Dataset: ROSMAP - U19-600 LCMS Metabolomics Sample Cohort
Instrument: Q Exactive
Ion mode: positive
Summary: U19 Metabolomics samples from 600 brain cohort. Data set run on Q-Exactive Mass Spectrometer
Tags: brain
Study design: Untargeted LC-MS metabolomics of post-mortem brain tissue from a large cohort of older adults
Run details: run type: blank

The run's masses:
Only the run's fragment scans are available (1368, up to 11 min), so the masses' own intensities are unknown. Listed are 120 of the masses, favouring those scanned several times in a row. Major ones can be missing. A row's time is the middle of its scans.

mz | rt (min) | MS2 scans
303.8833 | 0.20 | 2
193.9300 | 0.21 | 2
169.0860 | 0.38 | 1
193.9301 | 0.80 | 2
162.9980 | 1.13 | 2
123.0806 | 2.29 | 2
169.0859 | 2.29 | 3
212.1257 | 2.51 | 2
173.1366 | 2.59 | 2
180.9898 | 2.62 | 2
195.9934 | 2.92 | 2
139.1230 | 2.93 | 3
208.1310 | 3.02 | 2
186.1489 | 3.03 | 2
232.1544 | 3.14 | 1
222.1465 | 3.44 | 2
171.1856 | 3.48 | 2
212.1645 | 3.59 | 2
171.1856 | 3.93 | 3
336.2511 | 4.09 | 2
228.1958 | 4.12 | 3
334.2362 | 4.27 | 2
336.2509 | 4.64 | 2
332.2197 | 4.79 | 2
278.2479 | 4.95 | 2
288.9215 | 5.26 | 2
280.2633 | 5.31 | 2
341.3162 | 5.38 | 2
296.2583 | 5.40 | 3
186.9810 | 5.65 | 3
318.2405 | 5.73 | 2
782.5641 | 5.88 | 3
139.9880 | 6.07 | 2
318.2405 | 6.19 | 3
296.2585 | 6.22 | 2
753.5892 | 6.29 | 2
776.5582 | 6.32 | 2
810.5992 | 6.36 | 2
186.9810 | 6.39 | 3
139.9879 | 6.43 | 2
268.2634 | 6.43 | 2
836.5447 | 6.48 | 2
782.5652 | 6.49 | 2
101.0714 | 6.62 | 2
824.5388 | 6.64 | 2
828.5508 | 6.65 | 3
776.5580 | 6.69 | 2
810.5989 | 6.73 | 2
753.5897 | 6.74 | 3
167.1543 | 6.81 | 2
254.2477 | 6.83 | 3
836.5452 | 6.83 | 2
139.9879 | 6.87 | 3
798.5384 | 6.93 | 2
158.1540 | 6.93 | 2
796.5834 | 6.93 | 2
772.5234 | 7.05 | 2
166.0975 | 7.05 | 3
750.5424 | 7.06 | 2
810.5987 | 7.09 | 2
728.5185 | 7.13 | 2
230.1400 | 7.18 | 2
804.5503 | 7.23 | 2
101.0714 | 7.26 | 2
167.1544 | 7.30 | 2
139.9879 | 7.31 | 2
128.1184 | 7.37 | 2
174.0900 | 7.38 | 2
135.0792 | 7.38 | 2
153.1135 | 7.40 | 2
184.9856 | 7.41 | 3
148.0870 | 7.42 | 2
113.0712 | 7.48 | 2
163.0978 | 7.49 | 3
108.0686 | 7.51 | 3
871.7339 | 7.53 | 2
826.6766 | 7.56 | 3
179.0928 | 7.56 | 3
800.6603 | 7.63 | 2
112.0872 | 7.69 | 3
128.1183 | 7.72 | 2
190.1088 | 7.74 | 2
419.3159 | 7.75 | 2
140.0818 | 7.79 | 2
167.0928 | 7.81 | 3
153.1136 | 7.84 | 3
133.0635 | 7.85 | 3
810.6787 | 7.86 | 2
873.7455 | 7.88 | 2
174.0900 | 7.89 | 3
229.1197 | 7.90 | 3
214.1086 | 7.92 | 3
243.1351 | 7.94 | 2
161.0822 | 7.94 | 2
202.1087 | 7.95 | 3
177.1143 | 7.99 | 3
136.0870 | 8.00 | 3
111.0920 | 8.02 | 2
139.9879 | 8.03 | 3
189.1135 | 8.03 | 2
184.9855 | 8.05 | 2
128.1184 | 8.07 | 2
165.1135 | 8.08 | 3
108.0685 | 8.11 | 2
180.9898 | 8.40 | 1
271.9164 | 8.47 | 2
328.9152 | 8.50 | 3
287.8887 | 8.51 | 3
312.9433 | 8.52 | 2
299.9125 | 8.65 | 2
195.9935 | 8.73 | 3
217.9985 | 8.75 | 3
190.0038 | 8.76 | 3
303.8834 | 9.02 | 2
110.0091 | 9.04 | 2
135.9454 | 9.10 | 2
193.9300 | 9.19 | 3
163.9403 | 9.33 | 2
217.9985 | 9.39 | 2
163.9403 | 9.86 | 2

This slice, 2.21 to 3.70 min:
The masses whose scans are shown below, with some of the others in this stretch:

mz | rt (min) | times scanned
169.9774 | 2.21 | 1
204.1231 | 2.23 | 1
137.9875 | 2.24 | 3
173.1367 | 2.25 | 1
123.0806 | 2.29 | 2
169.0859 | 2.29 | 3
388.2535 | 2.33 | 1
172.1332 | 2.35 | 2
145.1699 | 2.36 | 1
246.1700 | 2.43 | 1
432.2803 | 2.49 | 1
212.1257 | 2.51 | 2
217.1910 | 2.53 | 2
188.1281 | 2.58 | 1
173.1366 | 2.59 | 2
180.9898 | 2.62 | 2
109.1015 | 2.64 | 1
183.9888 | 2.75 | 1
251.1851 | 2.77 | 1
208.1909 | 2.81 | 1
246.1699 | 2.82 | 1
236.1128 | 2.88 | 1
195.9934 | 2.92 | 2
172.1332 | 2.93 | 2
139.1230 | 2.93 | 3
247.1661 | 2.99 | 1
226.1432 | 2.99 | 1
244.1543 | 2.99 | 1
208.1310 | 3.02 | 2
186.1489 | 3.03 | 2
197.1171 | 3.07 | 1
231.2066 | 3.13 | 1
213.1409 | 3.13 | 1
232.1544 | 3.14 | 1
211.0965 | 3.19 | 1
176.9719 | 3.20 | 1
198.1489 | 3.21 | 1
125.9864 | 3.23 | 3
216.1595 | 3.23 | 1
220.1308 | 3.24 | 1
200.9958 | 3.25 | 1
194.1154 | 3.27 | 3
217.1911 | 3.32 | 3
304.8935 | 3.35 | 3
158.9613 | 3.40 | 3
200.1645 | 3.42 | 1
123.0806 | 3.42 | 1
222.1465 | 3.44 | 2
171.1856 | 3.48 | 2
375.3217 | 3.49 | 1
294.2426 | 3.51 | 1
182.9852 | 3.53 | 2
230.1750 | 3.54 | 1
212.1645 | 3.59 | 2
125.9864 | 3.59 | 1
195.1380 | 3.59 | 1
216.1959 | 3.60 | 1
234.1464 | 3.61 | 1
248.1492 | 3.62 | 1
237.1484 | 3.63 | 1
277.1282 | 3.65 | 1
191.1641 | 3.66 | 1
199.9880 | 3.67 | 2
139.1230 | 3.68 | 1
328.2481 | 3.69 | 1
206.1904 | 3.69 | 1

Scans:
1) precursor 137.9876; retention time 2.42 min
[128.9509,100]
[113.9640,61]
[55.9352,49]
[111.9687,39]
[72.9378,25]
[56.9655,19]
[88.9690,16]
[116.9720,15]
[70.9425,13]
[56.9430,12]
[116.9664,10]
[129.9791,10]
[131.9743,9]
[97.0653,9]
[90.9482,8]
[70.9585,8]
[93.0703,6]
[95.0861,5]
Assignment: Reads as inorganic or metal-containing ion.

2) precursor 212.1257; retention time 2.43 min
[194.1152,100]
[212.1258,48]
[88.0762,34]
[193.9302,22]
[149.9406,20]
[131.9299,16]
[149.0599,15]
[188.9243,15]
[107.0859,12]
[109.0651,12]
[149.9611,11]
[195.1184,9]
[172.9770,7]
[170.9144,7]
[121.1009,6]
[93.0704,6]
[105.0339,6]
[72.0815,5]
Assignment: Neutral losses: H2O to 194.1152. Formula candidates: C9H19NNaO3+ 0.15. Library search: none.

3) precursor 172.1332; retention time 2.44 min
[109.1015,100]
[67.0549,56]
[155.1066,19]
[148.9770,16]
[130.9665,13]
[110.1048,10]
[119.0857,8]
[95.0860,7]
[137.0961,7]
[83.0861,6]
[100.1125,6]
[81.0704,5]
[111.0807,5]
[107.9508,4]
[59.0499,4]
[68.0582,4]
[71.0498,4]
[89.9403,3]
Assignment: Composition C9H18NO2+; not identified further.
Peaks:
- 67.0549 C5H7+ (C4H11NO2 lost)
- 81.0704 C6H9+ (C3H9NO2 lost)
- 83.0861 C6H11+ (C3H7NO2 lost)
- 95.0860 C7H11+ (C2H7NO2 lost)
- 109.1015 C8H13+ (CH5NO2 lost)
- 111.0807 C7H11O+ (C2H7NO lost)
- 119.0857 C9H11+ (2 H2O + NH3 lost)
- 137.0961 C9H13O+ (H2O + NH3 lost)
- 155.1066 C9H15O2+ (NH3 lost)

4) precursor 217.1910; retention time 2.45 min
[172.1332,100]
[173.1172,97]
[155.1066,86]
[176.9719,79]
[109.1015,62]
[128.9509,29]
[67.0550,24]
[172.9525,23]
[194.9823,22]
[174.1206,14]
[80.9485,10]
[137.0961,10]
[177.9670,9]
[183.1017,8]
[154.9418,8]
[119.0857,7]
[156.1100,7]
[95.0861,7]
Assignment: Best ion formula, uncertain: C11H25N2O2+. This ion alone may not settle the call. Some main peaks are unassigned, so the spectrum may be mixed.

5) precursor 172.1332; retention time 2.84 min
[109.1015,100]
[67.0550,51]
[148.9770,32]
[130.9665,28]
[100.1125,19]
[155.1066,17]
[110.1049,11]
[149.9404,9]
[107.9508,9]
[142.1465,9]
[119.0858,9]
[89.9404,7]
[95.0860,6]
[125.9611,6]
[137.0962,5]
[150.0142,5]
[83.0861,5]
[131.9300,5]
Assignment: Ion C9H18NO2+, likely [M+NH4]+ of C9H14O2; structure open.
Peaks:
- 67.0550 C5H7+ (C4H11NO2 lost)
- 83.0861 C6H11+ (C3H7NO2 lost)
- 95.0860 C7H11+ (C2H7NO2 lost)
- 109.1015 C8H13+ (CH5NO2 lost)
- 119.0858 C9H11+ (2 H2O + NH3 lost)
- 137.0962 C9H13O+ (H2O + NH3 lost)
- 155.1066 C9H15O2+ (NH3 lost)

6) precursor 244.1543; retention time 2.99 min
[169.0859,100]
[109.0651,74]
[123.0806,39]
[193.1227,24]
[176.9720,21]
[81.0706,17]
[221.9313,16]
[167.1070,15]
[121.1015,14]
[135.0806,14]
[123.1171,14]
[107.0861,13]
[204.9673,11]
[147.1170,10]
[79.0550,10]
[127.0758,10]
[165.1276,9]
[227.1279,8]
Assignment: Composition C12H22NO4+; not identified further.
Peaks:
- 79.0550 C6H7+ (C6H15NO4 lost)
- 81.0706 C6H9+ (C6H13NO4 lost)
- 107.0861 C8H11+ (C4H11NO4 lost)
- 109.0651 C7H9O+ (C5H13NO3 lost)
- 121.1015 C9H13+ (C3H9NO4 lost)
- 123.0806 C8H11O+ (C4H11NO3 lost)
- 123.1171 C9H15+ (C3H7NO4 lost)
- 127.0758 C7H11O2+ (C5H11NO2 lost)
- 135.0806 C9H11O+
- 147.1170 C11H15+
- 165.1276 C11H17O+ (CH5NO3 lost)
- 167.1070 C10H15O2+ (C2H7NO2 lost)
- 169.0859 C9H13O3+ (C3H9NO lost)
- 227.1279 C12H19O4+ (NH3 lost)

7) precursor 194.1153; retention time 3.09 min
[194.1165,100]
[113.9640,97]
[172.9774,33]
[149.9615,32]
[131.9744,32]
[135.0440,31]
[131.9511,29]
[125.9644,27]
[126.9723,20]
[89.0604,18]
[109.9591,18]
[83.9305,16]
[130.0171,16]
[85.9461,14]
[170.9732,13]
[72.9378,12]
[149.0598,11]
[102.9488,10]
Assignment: Reads as inorganic or metal-containing ion. A better scan would help confirm this.

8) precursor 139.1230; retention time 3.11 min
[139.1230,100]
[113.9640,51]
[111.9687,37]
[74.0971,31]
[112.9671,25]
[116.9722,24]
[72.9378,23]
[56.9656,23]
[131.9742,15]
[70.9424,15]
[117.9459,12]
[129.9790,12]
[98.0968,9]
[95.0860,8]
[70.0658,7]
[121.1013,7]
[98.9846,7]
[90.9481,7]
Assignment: Best ion formula, uncertain: C8H15N2+. The call may need more than this one scan. Some main peaks are unassigned, so the spectrum may be mixed.

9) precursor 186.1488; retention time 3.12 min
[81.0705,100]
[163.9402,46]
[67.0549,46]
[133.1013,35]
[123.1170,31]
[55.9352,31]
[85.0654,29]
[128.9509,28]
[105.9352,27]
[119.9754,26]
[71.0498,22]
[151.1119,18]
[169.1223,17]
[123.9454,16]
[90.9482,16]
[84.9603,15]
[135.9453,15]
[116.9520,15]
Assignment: Ion C10H20NO2+, likely [M+NH4]+ of C10H16O2; structure open. A better scan would help confirm this.
Peaks:
- 67.0549 C5H7+ (C5H13NO2 lost)
- 71.0498 C4H7O+ (C6H13NO lost)
- 81.0705 C6H9+ (C4H11NO2 lost)
- 85.0654 C5H9O+ (C5H11NO lost)
- 123.1170 C9H15+ (CH5NO2 lost)
- 133.1013 C10H13+ (2 H2O + NH3 lost)
- 151.1119 C10H15O+ (H2O + NH3 lost)
- 169.1223 C10H17O2+ (NH3 lost)

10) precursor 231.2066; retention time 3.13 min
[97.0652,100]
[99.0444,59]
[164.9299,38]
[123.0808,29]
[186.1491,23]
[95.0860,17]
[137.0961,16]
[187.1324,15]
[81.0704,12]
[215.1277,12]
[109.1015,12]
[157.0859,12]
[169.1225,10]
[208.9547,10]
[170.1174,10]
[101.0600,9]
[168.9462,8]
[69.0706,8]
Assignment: Best ion formula, uncertain: C12H27N2O2+.
Peaks:
- 69.0706 C5H9+ (C7H18N2O2 lost)
- 81.0704 C6H9+
- 95.0860 C7H11+
- 97.0652 C6H9O+
- 99.0444 C5H7O2+
- 101.0600 C5H9O2+ (C7H18N2 lost)
- 109.1015 C8H13+
- 123.0808 C8H11O+
- 186.1491 C10H20NO2+ (C2H7N lost)

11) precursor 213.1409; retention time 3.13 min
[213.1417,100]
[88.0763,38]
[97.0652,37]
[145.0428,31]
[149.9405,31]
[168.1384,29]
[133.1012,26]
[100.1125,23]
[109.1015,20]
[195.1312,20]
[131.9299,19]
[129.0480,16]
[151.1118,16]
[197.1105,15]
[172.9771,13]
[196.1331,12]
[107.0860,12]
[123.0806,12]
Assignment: Neutral losses: H2O to 195.1312. No formula scored well. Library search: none.

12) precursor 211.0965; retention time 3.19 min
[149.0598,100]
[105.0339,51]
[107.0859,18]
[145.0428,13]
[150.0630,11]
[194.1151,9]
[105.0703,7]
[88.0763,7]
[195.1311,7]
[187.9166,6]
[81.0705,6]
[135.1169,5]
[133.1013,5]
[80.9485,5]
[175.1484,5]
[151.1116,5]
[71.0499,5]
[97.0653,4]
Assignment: Ion C11H15O4+, likely [M+H]+ of C11H14O4; structure open.
Possible structures for C11H14O4 [M+H]+ (probability):
- 2-(2-Hydroxyethoxy)ethyl benzoate, O=C(OCCOCCO)c1ccccc1 38%
- 2-(methoxymethoxy)ethyl benzoate, COCOCCOC(=O)c1ccccc1 6%
- not listed 56%
Peaks:
- 71.0499 C4H7O+ (C7H8O3 lost)
- 81.0705 C6H9+ (C5H6O4 lost)
- 97.0653 C6H9O+ (C5H6O3 lost)
- 105.0339 C7H5O+ (C4H10O3 lost)
- 105.0703 C8H9+ (C3H6O4 lost)
- 107.0859 C8H11+ (C3H4O4 lost)
- 133.1013 C10H13+ (CH2O4 lost)
- 149.0598 C9H9O2+ (C2H6O2 lost)

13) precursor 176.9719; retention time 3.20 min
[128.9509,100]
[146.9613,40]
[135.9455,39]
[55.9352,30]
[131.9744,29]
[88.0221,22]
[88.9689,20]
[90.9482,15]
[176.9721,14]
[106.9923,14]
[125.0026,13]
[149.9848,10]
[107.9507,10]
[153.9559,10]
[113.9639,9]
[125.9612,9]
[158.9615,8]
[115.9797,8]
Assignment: Reads as inorganic or metal-containing ion.

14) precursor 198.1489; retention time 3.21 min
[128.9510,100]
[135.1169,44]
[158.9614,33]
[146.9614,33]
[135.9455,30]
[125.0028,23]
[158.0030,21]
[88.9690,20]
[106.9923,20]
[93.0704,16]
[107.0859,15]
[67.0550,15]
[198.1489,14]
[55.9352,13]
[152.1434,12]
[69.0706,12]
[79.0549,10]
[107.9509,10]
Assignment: Best ion formula, uncertain: C11H20NO2+. Some main peaks are unassigned, so the spectrum may be mixed.

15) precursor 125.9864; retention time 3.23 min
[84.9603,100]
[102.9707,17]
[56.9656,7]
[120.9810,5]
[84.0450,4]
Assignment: Likely calcium adduct ion: CaC3H4NO2+.

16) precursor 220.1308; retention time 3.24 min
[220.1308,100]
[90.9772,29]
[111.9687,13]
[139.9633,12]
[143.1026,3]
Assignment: Reads as inorganic or metal-containing ion. A better scan would help confirm this.

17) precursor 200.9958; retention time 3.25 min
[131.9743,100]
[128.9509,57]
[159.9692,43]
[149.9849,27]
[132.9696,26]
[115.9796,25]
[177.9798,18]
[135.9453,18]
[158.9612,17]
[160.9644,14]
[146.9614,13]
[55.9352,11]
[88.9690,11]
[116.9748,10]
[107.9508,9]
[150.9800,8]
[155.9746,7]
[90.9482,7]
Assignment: Reads as inorganic or metal-containing ion.

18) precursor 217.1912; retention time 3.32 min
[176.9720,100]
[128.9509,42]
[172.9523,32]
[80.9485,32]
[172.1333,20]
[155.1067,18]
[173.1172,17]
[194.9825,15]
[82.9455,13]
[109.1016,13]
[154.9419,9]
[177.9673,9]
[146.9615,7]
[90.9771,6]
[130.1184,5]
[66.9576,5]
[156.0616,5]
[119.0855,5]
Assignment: Best ion formula, uncertain: C11H25N2O2+. This ion alone may not settle the call. Some main peaks are unassigned, so the spectrum may be mixed.

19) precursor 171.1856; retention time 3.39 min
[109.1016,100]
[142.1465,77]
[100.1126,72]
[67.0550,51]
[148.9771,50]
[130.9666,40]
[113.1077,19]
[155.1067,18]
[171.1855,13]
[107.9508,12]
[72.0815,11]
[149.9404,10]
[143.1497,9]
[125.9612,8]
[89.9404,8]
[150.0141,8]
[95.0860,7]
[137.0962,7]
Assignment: Ion C10H23N2+, likely [M+H]+ of C10H22N2; structure open.
Peaks:
- 67.0550 C5H7+
- 72.0815 C4H10N+ (C6H13N lost)
- 100.1126 C6H14N+ (C4H9N lost)
- 113.1077 C6H13N2+ (C4H10 lost)
- 171.1855 C10H23N2+ (precursor)

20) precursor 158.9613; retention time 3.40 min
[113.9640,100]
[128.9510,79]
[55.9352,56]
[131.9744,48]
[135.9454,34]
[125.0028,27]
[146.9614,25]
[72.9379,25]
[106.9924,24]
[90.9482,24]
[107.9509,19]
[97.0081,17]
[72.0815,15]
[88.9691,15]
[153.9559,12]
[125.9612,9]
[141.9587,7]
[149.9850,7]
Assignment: Reads as salt cluster ion.

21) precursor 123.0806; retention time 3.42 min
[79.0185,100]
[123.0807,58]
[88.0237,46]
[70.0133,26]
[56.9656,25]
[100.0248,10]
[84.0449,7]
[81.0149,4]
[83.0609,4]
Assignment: Ion C8H11O+, likely [M+H]+ of C8H10O; structure open.

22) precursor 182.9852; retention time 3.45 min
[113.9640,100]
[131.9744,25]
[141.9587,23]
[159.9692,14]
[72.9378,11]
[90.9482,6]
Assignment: Reads as inorganic or metal-containing ion.

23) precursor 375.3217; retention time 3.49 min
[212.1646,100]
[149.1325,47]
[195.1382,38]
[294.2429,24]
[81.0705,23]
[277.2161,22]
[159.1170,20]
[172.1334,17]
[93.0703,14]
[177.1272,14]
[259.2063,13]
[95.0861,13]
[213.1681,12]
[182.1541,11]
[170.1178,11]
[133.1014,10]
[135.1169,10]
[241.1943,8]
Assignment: Formula candidates: C20H43N2O4+ 0.20. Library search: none.

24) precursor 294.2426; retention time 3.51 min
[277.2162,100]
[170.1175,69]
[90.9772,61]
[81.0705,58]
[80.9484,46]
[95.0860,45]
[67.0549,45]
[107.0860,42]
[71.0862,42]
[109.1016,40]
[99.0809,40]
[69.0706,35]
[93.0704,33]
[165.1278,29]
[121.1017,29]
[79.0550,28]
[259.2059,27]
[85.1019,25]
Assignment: Tentatively the lipid FA 18:3;O amide (C18H31NO2, [M+H]+).
Peaks:
- 67.0549 C5H7+
- 69.0706 C5H9+
- 71.0862 C5H11+
- 79.0550 C6H7+
- 81.0705 C6H9+
- 85.1019 C6H13+
- 93.0704 C7H9+
- 95.0860 C7H11+ (C11H21NO2 lost)
- 99.0809 C6H11O+ (C12H21NO lost)
- 107.0860 C8H11+ (C10H21NO2 lost)
- 109.1016 C8H13+ (C10H19NO2 lost)
- 121.1017 C9H13+ (C9H19NO2 lost)
- 165.1278 C11H17O+ (C7H15NO lost)
- 170.1175 C9H16NO2+ (C9H16 lost)
- 259.2059 C18H27O+ (H2O + NH3 lost)
- 277.2162 C18H29O2+ (NH3 lost)

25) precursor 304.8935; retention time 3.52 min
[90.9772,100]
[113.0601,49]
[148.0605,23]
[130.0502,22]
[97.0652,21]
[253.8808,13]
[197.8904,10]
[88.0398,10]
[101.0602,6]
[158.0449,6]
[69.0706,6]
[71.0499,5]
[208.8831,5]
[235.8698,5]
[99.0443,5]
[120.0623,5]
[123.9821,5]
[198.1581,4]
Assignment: Reads as inorganic or metal-containing ion. A better scan would help confirm this.

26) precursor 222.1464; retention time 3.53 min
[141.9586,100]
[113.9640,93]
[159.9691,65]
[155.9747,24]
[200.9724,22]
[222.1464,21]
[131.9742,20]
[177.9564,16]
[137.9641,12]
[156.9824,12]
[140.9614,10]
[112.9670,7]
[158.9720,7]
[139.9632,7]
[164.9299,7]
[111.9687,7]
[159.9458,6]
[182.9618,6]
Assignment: Reads as inorganic or metal-containing ion.

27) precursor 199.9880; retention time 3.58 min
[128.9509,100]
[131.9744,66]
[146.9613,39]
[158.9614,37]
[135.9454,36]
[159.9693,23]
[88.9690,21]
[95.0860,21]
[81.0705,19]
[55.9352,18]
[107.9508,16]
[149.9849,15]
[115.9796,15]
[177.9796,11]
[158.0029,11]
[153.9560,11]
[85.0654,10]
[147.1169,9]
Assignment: Reads as inorganic or metal-containing ion.

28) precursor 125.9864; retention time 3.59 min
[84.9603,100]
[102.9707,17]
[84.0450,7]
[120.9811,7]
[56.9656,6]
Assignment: Likely calcium adduct ion: CaC3H4NO2+.

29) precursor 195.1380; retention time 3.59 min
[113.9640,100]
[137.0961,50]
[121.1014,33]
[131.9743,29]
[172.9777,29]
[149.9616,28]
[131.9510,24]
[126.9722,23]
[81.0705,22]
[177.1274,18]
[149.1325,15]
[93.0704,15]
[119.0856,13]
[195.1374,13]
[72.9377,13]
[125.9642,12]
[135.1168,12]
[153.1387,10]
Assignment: Ion C12H19O2+, likely [M+H]+ of C12H18O2; structure open. Some main peaks are unassigned, so the spectrum may be mixed.

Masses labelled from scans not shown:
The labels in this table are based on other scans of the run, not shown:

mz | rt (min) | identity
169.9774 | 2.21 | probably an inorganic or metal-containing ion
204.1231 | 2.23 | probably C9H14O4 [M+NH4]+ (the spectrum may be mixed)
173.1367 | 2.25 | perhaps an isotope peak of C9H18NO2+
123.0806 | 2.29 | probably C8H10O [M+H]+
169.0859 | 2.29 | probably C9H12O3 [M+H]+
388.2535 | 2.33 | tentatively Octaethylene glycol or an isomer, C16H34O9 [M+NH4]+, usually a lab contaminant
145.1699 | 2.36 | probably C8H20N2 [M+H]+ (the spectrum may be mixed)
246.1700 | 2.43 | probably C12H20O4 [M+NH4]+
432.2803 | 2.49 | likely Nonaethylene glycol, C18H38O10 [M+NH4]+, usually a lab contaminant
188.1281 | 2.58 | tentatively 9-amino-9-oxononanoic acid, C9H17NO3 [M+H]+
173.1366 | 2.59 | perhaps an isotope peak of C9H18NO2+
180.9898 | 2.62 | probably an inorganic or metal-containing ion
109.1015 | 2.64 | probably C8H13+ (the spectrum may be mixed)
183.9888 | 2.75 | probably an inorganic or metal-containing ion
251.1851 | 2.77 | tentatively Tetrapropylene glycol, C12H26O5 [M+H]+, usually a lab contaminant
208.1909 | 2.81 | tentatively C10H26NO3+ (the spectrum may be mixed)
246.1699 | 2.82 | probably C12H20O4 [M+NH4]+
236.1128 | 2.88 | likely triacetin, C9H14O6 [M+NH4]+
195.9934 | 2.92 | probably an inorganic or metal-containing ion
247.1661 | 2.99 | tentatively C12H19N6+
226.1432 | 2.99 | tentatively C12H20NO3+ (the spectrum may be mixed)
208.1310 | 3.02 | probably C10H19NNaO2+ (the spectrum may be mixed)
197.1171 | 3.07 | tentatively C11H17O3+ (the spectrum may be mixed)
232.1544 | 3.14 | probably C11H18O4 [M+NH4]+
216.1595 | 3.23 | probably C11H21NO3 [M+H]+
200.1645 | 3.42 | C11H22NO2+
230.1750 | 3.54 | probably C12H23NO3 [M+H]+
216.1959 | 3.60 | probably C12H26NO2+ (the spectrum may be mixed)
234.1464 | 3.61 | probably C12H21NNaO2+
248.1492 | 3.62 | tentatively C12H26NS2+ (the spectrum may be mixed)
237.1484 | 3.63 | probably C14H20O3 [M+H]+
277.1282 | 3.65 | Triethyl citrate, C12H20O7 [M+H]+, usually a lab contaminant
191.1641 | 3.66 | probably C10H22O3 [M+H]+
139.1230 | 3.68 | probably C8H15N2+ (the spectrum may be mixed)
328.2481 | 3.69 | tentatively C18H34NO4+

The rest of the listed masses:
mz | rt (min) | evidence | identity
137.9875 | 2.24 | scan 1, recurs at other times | probably an inorganic or metal-containing ion (perhaps background, or a peak's tail)
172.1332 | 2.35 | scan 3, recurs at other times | C9H18NO2+ (perhaps background, or a peak's tail)
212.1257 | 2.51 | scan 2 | unknown
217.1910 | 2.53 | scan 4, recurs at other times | tentatively C11H25N2O2+ (the spectrum may be mixed) (perhaps background, or a peak's tail)
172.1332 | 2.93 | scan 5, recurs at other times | probably C9H14O2 [M+NH4]+ (perhaps background, or a peak's tail)
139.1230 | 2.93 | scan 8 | tentatively C8H15N2+ (the spectrum may be mixed)
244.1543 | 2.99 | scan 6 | C12H22NO4+
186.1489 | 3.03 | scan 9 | probably C10H16O2 [M+NH4]+
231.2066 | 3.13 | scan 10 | tentatively C12H27N2O2+
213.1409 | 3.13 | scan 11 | unknown
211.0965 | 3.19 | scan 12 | probably C11H14O4 [M+H]+
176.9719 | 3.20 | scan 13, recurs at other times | probably an inorganic or metal-containing ion (perhaps background, or a peak's tail)
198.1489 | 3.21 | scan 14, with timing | probably [M+H-H2O]+ of the molecule that gives 216.1595 (C11H21NO3)
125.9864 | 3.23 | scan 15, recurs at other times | probably a calcium adduct ion (perhaps background, or a peak's tail)
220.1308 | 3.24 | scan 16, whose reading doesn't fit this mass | unknown
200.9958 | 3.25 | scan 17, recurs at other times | probably an inorganic or metal-containing ion (perhaps background, or a peak's tail)
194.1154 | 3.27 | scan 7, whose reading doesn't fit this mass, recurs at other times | unknown (perhaps background, or a peak's tail)
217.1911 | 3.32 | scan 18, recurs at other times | tentatively C11H25N2O2+ (the spectrum may be mixed) (perhaps background, or a peak's tail)
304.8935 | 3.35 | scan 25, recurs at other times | probably an inorganic or metal-containing ion (perhaps background, or a peak's tail)
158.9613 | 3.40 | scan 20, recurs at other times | probably a salt cluster ion (perhaps background, or a peak's tail)
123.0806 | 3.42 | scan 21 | probably C8H10O [M+H]+
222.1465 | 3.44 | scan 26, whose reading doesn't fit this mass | unknown
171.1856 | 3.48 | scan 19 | probably C10H22N2 [M+H]+
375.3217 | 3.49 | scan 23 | unknown
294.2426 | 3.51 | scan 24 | tentatively FA 18:3;O amide, C18H31NO2 [M+H]+
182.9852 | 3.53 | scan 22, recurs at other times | probably an inorganic or metal-containing ion (perhaps background, or a peak's tail)
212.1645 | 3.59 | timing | probably [M+NH4]+ of the molecule that gives 195.1380 (C12H18O2)
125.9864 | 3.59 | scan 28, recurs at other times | probably a calcium adduct ion (perhaps background, or a peak's tail)
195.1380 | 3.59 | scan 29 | probably C12H18O2 [M+H]+ (the spectrum may be mixed)
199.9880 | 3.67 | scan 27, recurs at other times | probably an inorganic or metal-containing ion (perhaps background, or a peak's tail)
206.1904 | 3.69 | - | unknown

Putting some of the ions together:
- At 3.23 min, 2 masses probably come from one molecule, C11H21NO3: 216.1595 [M+H]+ and 198.1489 [M+H-H2O]+.
- At 3.59 min, 2 masses probably come from one molecule, C12H18O2: 195.1380 [M+H]+ and 212.1645 [M+NH4]+.